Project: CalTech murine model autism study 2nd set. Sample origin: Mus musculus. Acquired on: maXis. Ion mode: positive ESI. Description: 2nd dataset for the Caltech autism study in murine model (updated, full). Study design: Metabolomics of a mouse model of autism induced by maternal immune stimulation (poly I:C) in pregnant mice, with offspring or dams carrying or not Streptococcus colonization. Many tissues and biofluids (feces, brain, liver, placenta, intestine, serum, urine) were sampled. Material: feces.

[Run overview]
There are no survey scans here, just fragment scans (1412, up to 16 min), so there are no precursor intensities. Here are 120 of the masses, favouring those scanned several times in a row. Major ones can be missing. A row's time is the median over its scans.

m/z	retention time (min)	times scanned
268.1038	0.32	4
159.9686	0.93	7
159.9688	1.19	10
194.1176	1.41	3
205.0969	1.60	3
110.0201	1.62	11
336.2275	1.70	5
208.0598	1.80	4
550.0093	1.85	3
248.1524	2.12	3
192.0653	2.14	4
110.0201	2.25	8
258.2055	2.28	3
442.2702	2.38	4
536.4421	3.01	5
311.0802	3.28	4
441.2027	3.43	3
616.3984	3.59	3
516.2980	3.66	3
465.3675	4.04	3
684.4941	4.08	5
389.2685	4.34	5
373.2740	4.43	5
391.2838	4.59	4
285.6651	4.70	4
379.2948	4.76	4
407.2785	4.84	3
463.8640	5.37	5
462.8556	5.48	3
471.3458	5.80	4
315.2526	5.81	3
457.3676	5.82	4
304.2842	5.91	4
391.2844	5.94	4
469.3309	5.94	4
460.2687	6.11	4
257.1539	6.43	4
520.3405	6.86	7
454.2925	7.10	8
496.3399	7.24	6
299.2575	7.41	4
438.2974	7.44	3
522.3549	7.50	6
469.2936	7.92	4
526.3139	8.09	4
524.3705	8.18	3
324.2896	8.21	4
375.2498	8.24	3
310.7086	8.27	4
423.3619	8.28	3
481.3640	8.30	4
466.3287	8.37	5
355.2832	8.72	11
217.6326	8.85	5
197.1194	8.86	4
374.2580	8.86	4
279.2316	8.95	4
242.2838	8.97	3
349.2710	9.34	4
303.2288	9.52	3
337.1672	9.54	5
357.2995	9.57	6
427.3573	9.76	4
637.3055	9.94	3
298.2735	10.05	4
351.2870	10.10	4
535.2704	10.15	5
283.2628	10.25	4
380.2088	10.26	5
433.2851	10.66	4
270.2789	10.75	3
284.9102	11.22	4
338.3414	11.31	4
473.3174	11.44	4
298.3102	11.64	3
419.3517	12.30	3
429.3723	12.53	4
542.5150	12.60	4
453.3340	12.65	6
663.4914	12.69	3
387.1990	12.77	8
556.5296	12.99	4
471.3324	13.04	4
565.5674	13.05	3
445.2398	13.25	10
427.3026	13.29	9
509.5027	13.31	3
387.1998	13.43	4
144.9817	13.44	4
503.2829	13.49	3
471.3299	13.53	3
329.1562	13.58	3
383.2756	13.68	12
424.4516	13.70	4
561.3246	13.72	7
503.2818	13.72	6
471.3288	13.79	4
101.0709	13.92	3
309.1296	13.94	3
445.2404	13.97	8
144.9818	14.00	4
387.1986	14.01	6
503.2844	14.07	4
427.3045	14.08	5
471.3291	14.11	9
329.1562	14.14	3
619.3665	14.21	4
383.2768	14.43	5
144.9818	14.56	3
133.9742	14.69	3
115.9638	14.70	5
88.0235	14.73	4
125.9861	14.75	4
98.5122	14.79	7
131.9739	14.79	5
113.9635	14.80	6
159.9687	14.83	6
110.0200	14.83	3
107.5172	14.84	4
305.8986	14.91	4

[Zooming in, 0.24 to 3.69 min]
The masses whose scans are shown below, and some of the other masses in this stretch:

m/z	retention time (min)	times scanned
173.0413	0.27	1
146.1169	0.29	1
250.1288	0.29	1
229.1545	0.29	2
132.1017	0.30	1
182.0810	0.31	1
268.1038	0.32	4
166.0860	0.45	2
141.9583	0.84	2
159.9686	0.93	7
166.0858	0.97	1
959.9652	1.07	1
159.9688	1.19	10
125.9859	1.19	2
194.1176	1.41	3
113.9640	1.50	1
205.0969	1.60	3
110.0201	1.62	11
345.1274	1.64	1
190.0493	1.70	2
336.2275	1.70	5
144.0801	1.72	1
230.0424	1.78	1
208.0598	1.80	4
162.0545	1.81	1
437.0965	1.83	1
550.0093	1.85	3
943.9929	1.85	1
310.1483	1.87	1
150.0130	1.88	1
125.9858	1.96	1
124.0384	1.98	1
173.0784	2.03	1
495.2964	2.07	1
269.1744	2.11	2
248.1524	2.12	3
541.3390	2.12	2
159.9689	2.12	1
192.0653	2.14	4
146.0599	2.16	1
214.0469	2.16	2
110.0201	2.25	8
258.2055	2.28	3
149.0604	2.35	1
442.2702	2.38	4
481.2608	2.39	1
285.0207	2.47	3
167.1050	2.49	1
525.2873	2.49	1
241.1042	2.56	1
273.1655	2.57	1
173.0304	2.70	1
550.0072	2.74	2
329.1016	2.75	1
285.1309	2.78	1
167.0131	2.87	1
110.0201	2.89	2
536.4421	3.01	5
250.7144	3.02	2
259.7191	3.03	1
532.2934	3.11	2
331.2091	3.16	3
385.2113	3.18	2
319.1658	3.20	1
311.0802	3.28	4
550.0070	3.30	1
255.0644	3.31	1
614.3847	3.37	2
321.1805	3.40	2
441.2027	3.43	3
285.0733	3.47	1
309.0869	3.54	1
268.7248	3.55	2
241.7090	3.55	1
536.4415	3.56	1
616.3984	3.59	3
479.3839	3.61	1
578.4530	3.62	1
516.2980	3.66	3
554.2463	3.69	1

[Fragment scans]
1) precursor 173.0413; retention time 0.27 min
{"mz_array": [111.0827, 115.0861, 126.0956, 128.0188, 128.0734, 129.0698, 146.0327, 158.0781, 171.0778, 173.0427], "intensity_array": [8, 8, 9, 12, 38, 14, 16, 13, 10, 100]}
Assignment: Precursor loses CH3NO to 128.0188.

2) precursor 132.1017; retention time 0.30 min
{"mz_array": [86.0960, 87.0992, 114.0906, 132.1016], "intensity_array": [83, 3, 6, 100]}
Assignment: C6H14NO2+; most likely C6H13NO2 as [M+H]+. No structure assigned. Estimated probability 0.98. Class: Carboxylic acids and derivatives.
Peaks: m/z 86.0960 C5H12N+; m/z 114.0906 C6H12NO+; m/z 132.1016 C6H14NO2+ (precursor)
Ranked candidates for C6H13NO2 [M+H]+: 2-(propylamino)propanoic acid, CCCNC(C)C(=O)O: 10%; Leucine, CC(C)CC(N)C(=O)O: 9%; not listed: 81%

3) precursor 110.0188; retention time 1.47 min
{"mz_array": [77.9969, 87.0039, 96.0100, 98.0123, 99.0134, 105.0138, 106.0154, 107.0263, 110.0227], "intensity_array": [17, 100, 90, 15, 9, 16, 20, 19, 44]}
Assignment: Reads as inorganic or metal-containing ion. Estimated probability 0.81.

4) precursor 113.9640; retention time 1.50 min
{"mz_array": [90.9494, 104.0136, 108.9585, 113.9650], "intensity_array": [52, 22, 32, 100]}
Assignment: Likely iron adduct ion: FeC2H4NO+. A better scan would help confirm this. Estimated probability 0.90.

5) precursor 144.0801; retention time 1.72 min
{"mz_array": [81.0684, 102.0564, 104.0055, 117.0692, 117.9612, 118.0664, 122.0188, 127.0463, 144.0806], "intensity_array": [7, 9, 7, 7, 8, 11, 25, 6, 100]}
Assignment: Precursor loses HCN to 117.0692. By mass alone: 118.0664 C8H8N+, 102.0564 C4H8NO2+.

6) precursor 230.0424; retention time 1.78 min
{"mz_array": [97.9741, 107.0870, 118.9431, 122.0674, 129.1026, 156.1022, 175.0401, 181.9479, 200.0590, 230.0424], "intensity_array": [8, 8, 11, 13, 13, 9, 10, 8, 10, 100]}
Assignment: The ion is C10H9NNaO4+. Another ion of the same compound would help confirm this.

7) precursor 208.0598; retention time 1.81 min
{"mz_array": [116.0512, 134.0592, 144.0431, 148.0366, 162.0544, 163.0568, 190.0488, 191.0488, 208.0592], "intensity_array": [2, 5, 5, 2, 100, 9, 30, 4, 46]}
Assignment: C10H10NO4+; most likely C10H9NO4 as [M+H]+. No structure assigned. Estimated probability 0.98.
Peaks: m/z 134.0592 C8H8NO+; m/z 162.0544 C9H8NO2+; m/z 190.0488 C10H8NO3+; m/z 208.0592 C10H10NO4+ (precursor)
Ranked candidates for C10H9NO4 [M+H]+: 2-(6-hydroxy-2-oxo-1,3-dihydroindol-3-yl)acetic acid, O=C(O)CC1C(=O)Nc2cc(O)ccc21: 8%; 2-(7-hydroxy-2-oxo-1,3-dihydroindol-3-yl)acetic acid, O=C(O)CC1C(=O)Nc2c(O)cccc21: 7%; 2-(5-hydroxy-2-oxo-1,3-dihydroindol-3-yl)acetic acid, O=C(O)CC1C(=O)Nc2ccc(O)cc21 (in silico): 5%; not listed: 80%

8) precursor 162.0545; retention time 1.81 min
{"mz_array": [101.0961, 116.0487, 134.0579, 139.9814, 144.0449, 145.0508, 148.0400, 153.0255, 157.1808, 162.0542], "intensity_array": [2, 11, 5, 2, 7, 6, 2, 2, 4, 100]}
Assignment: The ion is C9H8NO2+. A better scan would help confirm this.

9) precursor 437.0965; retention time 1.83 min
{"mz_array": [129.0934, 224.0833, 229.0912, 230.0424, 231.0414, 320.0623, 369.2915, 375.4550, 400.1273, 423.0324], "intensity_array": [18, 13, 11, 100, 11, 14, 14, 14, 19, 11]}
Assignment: Comes out with scan 7, and the two masses fit one molecule, C10H9NO4, as [M+H]+ there and [2M+Na]+ here. The ion is then C20H18N2NaO8+.
Peaks: m/z 224.0833 C15H12O2+•; m/z 230.0424 C10H9NNaO4+

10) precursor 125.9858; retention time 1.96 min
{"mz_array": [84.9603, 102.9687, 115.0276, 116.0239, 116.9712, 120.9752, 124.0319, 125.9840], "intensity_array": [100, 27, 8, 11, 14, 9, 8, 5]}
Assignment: Reads as inorganic or metal-containing ion. Estimated probability 0.80.

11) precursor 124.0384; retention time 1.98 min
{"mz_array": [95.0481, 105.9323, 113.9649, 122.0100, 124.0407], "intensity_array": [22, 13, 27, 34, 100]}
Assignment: Tentative composition C6H6NO2+. A better scan would help confirm this.

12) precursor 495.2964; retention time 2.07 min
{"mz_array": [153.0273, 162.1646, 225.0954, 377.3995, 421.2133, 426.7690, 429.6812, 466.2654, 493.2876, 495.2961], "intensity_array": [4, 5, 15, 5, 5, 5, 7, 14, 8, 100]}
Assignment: The ion is C28H39N4O4+. A better scan would help confirm this.

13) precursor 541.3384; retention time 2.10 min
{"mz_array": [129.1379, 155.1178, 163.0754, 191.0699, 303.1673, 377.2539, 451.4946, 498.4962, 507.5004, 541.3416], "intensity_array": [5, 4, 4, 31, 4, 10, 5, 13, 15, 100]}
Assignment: C30H45N4O5+; most likely C30H44N4O5 as [M+H]+. No structure assigned. A better scan would help confirm this. Estimated probability 0.82.
Peaks: m/z 129.1379 C7H17N2+; m/z 155.1178 C8H15N2O+; m/z 163.0754 C10H11O2+; m/z 191.0699 C11H11O3+; m/z 303.1673 C12H23N4O5+; m/z 377.2539 C20H33N4O3+; m/z 541.3416 C30H45N4O5+ (precursor)

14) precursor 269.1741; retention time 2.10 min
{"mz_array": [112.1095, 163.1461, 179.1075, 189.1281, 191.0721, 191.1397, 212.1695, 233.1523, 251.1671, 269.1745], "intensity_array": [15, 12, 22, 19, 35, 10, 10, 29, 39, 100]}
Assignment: Tentative composition C15H25O4+.

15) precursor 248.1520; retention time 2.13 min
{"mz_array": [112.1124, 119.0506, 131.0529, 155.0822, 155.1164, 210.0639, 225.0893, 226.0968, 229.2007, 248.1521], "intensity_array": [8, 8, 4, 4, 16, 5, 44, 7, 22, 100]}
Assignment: By mass alone: 112.1124 C7H14N+.

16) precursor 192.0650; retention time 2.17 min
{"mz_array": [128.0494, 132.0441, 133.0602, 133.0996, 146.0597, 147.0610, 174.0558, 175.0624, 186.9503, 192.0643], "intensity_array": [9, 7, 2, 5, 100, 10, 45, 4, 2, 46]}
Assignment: C10H10NO3+; most likely C10H9NO3 as [M+H]+. No structure assigned. Estimated probability 0.98.
Peaks: m/z 128.0494 C9H6N+; m/z 132.0441 C8H6NO+; m/z 146.0597 C9H8NO+; m/z 174.0558 C10H8NO2+; m/z 192.0643 C10H10NO3+ (precursor)
Ranked candidates for C10H9NO3 [M+H]+: (2-oxo-2,3-dihydro-1H-indol-3-yl)acetic acid, O=C(O)CC1C(O)=Nc2ccccc21: 40%; 5-hydroxyindole-3-acetic acid, O=C(O)Cc1c[nH]c2ccc(O)cc12: 5%; not listed: 55%

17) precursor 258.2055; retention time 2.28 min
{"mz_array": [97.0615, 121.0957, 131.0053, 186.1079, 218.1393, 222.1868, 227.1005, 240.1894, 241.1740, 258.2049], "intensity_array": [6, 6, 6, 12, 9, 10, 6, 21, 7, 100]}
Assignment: Tentative composition C14H28NO3+. A better scan would help confirm this.

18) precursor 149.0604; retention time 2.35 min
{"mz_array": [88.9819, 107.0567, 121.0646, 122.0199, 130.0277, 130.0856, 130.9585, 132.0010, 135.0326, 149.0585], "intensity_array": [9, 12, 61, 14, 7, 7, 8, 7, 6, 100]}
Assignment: Tentative composition C9H9O2+.

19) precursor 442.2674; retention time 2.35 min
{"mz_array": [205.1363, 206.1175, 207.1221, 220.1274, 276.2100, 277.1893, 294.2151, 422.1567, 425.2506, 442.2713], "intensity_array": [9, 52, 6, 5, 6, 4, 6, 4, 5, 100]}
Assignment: Tentative composition C25H36N3O4+. A better scan would help confirm this. Estimated probability 0.74.
Peaks: m/z 206.1175 C12H16NO2+; m/z 276.2100 C18H28O2+•; m/z 442.2713 C25H36N3O4+ (precursor)
Ranked candidates for C25H35N3O4 [M+H]+: NCCCCN(CCCNC(=O)CCc1ccc(O)cc1)C(=O)CCc1ccc(O)cc1 (in silico): 8%; O=C(CCc1ccc(O)cc1)NCCCCNCCCNC(=O)CCc1ccc(O)cc1 (in silico): 3%; not listed: 89%

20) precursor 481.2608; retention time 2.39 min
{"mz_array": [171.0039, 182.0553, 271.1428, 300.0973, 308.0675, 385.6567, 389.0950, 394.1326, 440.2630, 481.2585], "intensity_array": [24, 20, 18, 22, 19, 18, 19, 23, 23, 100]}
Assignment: Tentative composition C20H42NaO11+. Another ion of the same compound would help confirm this. Some main peaks are unassigned, so the spectrum may be mixed.

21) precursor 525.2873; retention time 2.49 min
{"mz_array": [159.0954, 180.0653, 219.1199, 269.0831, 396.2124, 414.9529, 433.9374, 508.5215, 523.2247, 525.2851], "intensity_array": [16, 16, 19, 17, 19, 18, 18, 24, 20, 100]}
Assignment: Tentative composition C22H46NaO12+. Another ion of the same compound would help confirm this. Some main peaks are unassigned, so the spectrum may be mixed.

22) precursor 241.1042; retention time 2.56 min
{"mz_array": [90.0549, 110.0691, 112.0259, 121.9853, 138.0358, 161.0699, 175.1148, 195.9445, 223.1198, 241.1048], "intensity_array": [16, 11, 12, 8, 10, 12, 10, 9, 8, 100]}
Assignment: Tentative composition C10H18NaO5+. Another ion of the same compound would help confirm this.

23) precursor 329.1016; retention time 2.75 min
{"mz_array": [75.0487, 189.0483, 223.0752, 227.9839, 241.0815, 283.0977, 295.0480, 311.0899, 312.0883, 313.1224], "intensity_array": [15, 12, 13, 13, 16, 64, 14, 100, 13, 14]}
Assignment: C18H17O6+; most likely C18H16O6 as [M+H]+. No structure assigned. Some main peaks are unassigned, so the spectrum may be mixed.

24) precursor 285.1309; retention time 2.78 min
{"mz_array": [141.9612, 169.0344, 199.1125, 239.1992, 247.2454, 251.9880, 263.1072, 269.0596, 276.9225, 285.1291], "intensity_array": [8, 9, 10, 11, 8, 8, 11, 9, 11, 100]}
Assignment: Tentative composition C12H22NaO6+. Another ion of the same compound would help confirm this.

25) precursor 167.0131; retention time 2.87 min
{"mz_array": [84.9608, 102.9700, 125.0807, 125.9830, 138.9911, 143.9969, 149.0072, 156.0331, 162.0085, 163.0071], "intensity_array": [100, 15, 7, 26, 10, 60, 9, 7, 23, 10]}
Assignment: Reads as inorganic or metal-containing ion. Estimated probability 0.80.

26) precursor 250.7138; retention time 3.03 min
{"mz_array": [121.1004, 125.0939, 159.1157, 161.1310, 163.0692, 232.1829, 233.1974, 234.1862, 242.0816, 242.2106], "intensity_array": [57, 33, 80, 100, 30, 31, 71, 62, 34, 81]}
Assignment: Unknown.

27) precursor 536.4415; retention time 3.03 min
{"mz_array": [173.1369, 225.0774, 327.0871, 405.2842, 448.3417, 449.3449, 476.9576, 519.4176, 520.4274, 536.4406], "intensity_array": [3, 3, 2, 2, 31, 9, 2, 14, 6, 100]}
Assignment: C31H58N3O4+; most likely C31H57N3O4 as [M+H]+. No structure assigned. Estimated probability 0.80. Class: Steroids and steroid derivatives.
Peaks: m/z 448.3417 C27H46NO4+; m/z 519.4176 C31H55N2O4+; m/z 520.4274 C31H56N2O4+•; m/z 536.4406 C31H58N3O4+ (precursor)

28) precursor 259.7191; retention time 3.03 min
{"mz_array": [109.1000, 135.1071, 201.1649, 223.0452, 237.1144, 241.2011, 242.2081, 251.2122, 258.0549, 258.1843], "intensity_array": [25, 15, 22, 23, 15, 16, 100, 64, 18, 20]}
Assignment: No annotation.

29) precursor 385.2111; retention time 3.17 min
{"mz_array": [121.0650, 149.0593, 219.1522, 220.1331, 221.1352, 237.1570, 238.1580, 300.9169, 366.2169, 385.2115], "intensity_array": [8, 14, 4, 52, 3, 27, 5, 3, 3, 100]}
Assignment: Tentative composition C22H29N2O4+. A better scan would help confirm this. Estimated probability 0.81.
Peaks: m/z 121.0650 C8H9O+; m/z 149.0593 C9H9O2+; m/z 220.1331 C13H18NO2+; m/z 385.2115 C22H29N2O4+ (precursor)

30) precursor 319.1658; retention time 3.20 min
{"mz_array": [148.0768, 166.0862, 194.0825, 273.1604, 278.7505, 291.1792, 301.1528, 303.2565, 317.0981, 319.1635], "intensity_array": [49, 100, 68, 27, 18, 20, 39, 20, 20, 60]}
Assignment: C17H23N2O4+; most likely C17H22N2O4 as [M+H]+. No structure assigned. Estimated probability 0.88.
Peaks: m/z 148.0768 C9H10NO+; m/z 166.0862 C9H12NO2+; m/z 194.0825 C10H12NO3+; m/z 273.1604 C16H21N2O2+; m/z 301.1528 C17H21N2O3+; m/z 319.1635 C17H23N2O4+ (precursor)
Ranked candidates for C17H22N2O4 [M+H]+: CCc1c(Cc2[nH]c(C(=O)O)c(C)c2CC)[nH]c(C(=O)O)c1C: 15%; not listed: 85%

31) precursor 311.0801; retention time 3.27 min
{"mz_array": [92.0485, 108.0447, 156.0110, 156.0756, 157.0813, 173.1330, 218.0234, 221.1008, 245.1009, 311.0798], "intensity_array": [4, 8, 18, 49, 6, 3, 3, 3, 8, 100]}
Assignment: The ion is C12H15N4O4S+. A better scan would help confirm this.

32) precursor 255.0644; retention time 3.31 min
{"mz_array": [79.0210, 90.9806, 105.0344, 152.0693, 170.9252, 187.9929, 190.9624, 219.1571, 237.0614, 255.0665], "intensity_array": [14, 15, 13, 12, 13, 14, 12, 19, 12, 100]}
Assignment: The ion is C15H11O4+. A better scan would help confirm this.

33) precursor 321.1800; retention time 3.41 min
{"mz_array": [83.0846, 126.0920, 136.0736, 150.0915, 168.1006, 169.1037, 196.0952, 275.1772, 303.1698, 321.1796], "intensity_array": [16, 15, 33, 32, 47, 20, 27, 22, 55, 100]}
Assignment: The ion is C17H25N2O4+. A better scan would help confirm this.

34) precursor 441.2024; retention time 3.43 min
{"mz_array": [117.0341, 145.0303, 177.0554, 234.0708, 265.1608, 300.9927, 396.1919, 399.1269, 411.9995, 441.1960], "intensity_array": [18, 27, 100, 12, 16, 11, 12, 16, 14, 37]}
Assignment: [M+H]+ of C24H28N2O6; probably Diferuloyl putrescine, COc1cc(C=CC(=O)NCCCCNC(=O)C=Cc2ccc(O)c(OC)c2)ccc1O or a near isomer. Estimated probability 0.75. Class: Cinnamic acids and derivatives.
Peaks: m/z 117.0341 C8H5O+; m/z 177.0554 C10H9O3+; m/z 265.1608 C19H21O+
Ranked candidates for C24H28N2O6 [M+H]+: Diferuloyl putrescine, COc1cc(C=CC(=O)NCCCCNC(=O)C=Cc2ccc(O)c(OC)c2)ccc1O: 43%; COc1ccc(C=CC(=O)NCCCCNC(=O)C=Cc2ccc(OC)c(O)c2)cc1O: 11%; not listed: 46%

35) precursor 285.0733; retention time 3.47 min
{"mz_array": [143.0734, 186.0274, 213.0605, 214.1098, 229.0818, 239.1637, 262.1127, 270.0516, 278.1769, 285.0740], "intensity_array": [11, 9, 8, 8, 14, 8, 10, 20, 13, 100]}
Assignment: Tentative composition C14H14NaO5+. A better scan would help confirm this.

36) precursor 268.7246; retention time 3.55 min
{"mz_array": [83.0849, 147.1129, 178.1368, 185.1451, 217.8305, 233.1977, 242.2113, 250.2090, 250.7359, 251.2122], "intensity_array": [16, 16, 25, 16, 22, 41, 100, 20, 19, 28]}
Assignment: No confident match or formula.

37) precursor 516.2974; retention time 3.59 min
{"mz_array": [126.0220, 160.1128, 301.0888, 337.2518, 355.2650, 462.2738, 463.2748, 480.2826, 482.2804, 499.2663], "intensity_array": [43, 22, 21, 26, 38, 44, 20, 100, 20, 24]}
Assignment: The ion is C26H46NO7S+.

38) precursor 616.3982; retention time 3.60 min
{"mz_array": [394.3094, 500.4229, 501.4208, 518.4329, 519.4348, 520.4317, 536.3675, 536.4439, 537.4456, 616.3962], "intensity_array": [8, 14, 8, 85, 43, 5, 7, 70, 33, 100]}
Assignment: C31H58N3O7S+; most likely C31H57N3O7S as [M+H]+. No structure assigned. Estimated probability 0.82.
Peaks: m/z 500.4229 C28H58N3O2S+; m/z 518.4329 C31H56N3O3+; m/z 536.3675 C29H50N3O6+; m/z 536.4439 C31H58N3O4+; m/z 616.3962 C31H58N3O7S+ (precursor)
Ranked candidates for C31H57N3O7S [M+H]+: CC(CCC(=O)NCCCCNCCCN)C1CCC2C3C(O)CC4CC(OS(=O)(=O)O)CCC4(C)C3CC(O)C12C (in silico): 7%; CC(CCC(=O)NCCCNCCCCN)C1CCC2C3C(O)CC4CC(OS(=O)(=O)O)CCC4(C)C3CC(O)C12C (in silico): 7%; not listed: 86%

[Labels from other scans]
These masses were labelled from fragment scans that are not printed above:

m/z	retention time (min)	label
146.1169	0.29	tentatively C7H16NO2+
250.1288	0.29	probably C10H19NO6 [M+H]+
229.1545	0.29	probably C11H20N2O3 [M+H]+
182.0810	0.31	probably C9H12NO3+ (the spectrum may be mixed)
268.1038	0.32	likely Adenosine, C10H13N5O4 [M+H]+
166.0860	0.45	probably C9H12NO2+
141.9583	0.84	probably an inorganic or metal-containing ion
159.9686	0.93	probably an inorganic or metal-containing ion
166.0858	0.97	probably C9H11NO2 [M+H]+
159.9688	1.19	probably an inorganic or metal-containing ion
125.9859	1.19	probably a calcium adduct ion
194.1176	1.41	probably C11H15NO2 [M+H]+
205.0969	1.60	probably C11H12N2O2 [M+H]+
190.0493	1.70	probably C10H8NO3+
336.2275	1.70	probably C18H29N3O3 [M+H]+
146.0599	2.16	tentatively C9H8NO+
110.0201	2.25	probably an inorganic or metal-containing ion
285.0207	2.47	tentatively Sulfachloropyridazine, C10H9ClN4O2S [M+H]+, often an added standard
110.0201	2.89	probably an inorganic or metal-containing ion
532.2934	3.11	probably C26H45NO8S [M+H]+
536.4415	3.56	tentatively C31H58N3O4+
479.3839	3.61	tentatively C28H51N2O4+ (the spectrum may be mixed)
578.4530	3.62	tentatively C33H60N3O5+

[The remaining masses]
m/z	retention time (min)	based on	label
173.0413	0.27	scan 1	unlabelled
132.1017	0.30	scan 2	probably C6H13NO2 [M+H]+
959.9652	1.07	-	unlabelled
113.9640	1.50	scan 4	probably an iron adduct ion
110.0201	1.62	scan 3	probably an inorganic or metal-containing ion
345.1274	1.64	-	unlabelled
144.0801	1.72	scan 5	unlabelled
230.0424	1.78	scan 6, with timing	probably [M+Na]+ of the molecule that gives 208.0598 (C10H9NO4)
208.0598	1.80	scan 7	probably C10H9NO4 [M+H]+
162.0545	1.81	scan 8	probably C9H8NO2+
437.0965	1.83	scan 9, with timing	probably [2M+Na]+ of the molecule that gives 208.0598 (C10H9NO4)
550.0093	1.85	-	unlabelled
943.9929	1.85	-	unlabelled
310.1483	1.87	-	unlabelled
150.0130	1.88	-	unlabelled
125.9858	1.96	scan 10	probably an inorganic or metal-containing ion
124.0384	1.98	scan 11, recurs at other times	tentatively C6H6NO2+ (perhaps background, or a peak's tail)
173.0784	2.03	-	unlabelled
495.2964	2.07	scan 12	probably C28H39N4O4+
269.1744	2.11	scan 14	tentatively C15H25O4+
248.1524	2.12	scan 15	unlabelled
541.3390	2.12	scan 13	probably C30H44N4O5 [M+H]+
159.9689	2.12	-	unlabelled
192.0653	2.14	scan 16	probably C10H9NO3 [M+H]+
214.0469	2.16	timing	probably [M+Na]+ of the molecule that gives 192.0653 (C10H9NO3)
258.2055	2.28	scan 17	tentatively C14H28NO3+
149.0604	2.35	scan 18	tentatively C9H9O2+
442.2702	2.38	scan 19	tentatively C25H36N3O4+
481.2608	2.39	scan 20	tentatively C20H42NaO11+ (the spectrum may be mixed)
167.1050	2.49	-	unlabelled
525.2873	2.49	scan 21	tentatively C22H46NaO12+ (the spectrum may be mixed)
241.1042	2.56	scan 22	tentatively C10H18NaO5+
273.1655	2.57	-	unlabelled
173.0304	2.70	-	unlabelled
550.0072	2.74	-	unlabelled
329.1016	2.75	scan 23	probably C18H16O6 [M+H]+ (the spectrum may be mixed)
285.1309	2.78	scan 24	tentatively C12H22NaO6+
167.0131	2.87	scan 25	probably an inorganic or metal-containing ion
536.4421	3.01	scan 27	probably C31H57N3O4 [M+H]+
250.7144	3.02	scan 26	unlabelled
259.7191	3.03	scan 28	unlabelled
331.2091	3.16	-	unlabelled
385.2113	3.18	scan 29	tentatively C22H29N2O4+
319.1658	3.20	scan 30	probably C17H22N2O4 [M+H]+
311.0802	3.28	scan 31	probably C12H15N4O4S+
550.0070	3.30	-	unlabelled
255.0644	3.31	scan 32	probably C15H11O4+
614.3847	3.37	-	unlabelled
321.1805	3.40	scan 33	probably C17H25N2O4+
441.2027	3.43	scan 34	likely Diferuloyl putrescine or an isomer, C24H28N2O6 [M+H]+
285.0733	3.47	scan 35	tentatively C14H14NaO5+
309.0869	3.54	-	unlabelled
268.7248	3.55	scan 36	unlabelled
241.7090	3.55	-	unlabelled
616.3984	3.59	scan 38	probably C31H57N3O7S [M+H]+
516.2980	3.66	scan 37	probably C26H46NO7S+
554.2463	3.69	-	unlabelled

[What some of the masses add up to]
- At 1.80 min, 3 masses probably come from one molecule, C10H9NO4: 208.0598 [M+H]+, 230.0424 [M+Na]+ and 437.0965 [2M+Na]+.
- At 2.14 min, 2 masses probably come from one molecule, C10H9NO3: 192.0653 [M+H]+ and 214.0469 [M+Na]+.